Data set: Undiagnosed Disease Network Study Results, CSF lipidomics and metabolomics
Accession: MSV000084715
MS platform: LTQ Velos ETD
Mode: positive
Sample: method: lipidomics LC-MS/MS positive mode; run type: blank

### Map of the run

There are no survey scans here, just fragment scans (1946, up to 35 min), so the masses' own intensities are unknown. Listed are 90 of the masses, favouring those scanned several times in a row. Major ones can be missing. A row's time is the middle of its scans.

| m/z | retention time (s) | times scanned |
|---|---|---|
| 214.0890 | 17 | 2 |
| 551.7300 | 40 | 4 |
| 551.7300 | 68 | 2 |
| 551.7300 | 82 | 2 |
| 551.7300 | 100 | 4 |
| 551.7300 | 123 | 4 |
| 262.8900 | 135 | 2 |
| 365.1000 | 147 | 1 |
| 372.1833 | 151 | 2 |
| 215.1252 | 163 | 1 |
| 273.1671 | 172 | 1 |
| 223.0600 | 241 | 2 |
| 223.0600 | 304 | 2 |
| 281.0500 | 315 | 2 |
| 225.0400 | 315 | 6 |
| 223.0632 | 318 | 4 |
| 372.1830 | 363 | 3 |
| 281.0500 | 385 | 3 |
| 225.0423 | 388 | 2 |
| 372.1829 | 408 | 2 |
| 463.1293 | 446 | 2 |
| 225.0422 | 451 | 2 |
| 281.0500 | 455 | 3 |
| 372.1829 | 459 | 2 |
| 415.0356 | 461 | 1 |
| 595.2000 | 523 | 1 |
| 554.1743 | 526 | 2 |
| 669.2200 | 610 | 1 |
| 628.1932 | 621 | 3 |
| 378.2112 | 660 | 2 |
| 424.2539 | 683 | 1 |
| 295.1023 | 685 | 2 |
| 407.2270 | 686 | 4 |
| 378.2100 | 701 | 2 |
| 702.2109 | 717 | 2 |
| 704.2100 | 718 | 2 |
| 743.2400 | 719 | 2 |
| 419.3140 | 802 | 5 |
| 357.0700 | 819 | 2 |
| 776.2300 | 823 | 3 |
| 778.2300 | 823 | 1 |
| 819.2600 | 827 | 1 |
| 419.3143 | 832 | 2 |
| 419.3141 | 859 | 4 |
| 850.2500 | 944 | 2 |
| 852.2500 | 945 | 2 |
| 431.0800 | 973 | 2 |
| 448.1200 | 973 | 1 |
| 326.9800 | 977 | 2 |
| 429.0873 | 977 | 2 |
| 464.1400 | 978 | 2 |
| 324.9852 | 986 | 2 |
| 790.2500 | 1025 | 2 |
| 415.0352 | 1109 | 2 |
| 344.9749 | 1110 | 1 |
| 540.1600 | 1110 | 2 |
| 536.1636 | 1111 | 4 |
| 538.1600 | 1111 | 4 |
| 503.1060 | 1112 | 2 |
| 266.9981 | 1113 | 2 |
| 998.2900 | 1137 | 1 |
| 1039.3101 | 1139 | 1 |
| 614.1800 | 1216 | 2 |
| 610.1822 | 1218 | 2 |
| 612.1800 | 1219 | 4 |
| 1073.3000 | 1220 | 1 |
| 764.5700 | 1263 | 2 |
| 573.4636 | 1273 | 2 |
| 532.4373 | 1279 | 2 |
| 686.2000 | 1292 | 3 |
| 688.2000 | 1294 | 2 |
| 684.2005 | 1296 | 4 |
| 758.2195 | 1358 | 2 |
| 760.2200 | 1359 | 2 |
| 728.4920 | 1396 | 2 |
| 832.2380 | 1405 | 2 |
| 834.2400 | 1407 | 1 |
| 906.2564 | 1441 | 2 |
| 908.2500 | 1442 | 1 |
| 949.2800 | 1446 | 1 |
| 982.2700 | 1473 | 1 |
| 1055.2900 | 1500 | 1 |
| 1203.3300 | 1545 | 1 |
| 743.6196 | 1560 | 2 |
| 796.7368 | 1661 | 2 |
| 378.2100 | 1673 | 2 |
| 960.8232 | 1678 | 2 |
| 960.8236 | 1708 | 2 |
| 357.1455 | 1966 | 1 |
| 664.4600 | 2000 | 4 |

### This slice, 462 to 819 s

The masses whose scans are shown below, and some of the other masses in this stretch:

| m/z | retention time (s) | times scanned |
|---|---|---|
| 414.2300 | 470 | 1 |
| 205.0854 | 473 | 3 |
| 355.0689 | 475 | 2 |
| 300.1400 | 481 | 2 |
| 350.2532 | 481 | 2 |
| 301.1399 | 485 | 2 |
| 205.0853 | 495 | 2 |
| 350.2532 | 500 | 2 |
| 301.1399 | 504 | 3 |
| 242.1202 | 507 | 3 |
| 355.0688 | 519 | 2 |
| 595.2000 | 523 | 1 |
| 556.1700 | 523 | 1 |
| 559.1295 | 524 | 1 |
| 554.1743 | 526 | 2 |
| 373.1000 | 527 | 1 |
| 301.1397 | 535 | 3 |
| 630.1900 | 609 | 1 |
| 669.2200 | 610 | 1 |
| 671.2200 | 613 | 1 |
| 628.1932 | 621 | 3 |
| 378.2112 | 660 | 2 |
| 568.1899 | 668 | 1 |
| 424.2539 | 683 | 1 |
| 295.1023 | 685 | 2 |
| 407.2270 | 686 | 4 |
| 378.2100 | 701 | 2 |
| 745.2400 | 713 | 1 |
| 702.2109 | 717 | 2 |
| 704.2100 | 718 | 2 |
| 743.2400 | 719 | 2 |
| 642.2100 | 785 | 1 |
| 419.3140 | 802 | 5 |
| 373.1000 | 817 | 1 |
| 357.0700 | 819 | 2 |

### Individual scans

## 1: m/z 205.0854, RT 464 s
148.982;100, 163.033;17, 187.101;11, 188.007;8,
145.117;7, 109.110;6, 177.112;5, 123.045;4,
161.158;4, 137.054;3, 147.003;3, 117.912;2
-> Best ion formula, uncertain: C12H13O3+. This scan alone may not settle the call. Much of the strong signal is not assigned to this ion.

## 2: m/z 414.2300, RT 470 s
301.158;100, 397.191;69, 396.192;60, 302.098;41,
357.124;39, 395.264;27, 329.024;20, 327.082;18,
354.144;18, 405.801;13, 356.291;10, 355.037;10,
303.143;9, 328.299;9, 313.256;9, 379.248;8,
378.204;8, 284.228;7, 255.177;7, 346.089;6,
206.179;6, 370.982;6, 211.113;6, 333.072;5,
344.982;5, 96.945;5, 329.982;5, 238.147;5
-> Tentative formulas, best first: C24H32NO5+ 0.14. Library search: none.

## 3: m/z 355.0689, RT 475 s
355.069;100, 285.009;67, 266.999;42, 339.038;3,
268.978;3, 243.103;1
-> Likely siloxane background ion.

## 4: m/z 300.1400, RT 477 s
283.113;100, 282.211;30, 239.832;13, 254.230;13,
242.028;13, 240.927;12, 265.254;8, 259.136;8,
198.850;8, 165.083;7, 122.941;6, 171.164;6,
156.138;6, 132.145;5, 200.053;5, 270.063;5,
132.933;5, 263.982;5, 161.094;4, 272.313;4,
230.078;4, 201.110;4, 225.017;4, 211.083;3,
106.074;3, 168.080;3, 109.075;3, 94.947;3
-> Mass differences fit NH3 to 283.113. Tentative formulas, best first: C13H22N3O3S+ 0.15. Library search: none.

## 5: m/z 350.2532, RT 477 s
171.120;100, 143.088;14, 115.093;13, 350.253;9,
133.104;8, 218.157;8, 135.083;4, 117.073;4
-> Tentative formulas, best first: C21H36NOS+ 0.16. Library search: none.

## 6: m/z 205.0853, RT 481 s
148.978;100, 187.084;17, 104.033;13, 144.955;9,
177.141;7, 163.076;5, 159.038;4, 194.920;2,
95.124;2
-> Best ion formula, uncertain: C12H13O3+. This scan alone may not settle the call. Much of the strong signal is not assigned to this ion.

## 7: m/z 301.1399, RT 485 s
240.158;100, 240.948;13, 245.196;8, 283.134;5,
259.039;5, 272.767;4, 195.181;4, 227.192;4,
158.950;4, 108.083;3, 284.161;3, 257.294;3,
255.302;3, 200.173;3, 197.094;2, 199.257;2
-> The ion is C16H22NaO4+. This ion alone may not settle the call.

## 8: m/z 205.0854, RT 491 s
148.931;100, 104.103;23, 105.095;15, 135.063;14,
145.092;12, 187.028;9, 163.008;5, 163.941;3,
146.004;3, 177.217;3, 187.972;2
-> Best ion formula, uncertain: C12H13O3+. This scan alone may not settle the call. Much of the strong signal is not assigned to this ion.

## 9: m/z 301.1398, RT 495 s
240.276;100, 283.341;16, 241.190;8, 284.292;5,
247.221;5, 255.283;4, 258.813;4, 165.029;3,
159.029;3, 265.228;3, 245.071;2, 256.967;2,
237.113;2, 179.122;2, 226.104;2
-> The ion is C16H22NaO4+. This ion alone may not settle the call.

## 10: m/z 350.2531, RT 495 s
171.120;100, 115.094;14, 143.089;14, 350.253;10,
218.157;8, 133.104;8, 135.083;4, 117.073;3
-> Tentative formulas, best first: C21H36NOS+ 0.53. If right, neutral C21H35NOS, [M+H]+. Under C21H36NOS+: peaks explained: 218.157 C11H24NOS+, 171.120 C10H19S+, 143.089 C8H15S+, 135.083 C6H15OS+, 133.104 C7H17S+. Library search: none.

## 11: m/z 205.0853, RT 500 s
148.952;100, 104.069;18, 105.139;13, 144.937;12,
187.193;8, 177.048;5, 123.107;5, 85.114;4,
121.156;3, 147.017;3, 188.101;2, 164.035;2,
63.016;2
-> Best ion formula, uncertain: C12H13O3+. This scan alone may not settle the call. Much of the strong signal is not assigned to this ion.

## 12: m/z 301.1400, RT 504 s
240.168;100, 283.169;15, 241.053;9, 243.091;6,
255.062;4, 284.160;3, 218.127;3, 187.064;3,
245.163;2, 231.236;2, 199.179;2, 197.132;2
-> The ion is C16H22NaO4+. This ion alone may not settle the call.

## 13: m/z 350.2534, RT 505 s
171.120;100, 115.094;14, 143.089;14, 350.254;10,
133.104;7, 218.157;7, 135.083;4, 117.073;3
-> Tentative formulas, best first: C21H36NOS+ 0.52. If right, neutral C21H35NOS, [M+H]+. Under C21H36NOS+: peaks explained: 218.157 C11H24NOS+, 171.120 C10H19S+, 143.089 C8H15S+, 133.104 C7H17S+. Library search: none.

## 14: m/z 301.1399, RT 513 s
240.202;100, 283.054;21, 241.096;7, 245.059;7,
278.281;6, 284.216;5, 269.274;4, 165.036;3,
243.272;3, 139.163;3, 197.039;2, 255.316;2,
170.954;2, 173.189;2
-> The ion is C16H22NaO4+. This ion alone may not settle the call.

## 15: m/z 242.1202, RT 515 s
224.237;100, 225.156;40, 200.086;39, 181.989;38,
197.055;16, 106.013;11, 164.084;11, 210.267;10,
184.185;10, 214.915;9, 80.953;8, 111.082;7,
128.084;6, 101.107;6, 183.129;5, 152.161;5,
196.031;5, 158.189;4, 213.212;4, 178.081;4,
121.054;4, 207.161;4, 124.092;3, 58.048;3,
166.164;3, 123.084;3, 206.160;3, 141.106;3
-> Small ions: 111.082 C7H11O+. Formula: undetermined. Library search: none.

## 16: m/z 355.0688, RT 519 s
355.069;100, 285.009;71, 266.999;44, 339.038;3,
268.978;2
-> Likely siloxane background ion.

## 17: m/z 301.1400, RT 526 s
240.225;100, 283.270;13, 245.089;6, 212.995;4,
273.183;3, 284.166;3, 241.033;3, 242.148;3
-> The ion is C16H22NaO4+. This ion alone may not settle the call.

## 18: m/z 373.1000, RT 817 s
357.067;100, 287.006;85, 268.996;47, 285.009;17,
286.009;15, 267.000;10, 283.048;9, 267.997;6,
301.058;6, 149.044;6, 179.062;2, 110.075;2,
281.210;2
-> Tentative formulas, best first: C16H18N2NaO7+ 0.16. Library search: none.

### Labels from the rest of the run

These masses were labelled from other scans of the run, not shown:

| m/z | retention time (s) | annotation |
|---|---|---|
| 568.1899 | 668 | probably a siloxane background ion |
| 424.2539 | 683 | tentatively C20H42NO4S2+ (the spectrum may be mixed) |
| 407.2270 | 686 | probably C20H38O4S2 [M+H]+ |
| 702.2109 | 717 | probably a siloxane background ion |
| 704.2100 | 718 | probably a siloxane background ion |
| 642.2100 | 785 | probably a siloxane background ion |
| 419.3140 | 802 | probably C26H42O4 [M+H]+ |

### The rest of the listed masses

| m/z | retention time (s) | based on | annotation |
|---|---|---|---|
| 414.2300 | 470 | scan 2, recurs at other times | unknown (perhaps background, or a peak's tail) |
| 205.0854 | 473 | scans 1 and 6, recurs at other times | tentatively C12H13O3+ (the spectrum may be mixed) (perhaps background, or a peak's tail) |
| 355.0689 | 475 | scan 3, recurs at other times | probably a siloxane background ion (perhaps background, or a peak's tail) |
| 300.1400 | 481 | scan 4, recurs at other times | unknown (perhaps background, or a peak's tail) |
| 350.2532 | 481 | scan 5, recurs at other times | unknown (perhaps background, or a peak's tail) |
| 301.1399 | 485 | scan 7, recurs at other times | probably C16H22NaO4+ (perhaps background, or a peak's tail) |
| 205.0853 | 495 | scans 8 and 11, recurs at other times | tentatively C12H13O3+ (the spectrum may be mixed) (perhaps background, or a peak's tail) |
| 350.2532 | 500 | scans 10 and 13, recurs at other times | unknown (perhaps background, or a peak's tail) |
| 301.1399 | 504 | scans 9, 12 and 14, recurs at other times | probably C16H22NaO4+ (perhaps background, or a peak's tail) |
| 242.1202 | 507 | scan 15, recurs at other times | unknown (perhaps background, or a peak's tail) |
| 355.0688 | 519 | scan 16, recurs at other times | probably a siloxane background ion (perhaps background, or a peak's tail) |
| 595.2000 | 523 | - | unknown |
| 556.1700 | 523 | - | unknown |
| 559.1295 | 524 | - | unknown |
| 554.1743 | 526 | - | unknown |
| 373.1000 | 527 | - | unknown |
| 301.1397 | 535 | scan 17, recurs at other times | probably C16H22NaO4+ (perhaps background, or a peak's tail) |
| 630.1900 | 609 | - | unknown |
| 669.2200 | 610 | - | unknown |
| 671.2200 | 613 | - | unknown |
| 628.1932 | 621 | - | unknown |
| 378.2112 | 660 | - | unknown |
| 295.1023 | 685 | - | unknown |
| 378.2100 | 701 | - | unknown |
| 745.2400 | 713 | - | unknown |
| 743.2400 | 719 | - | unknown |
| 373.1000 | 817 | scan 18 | unknown |
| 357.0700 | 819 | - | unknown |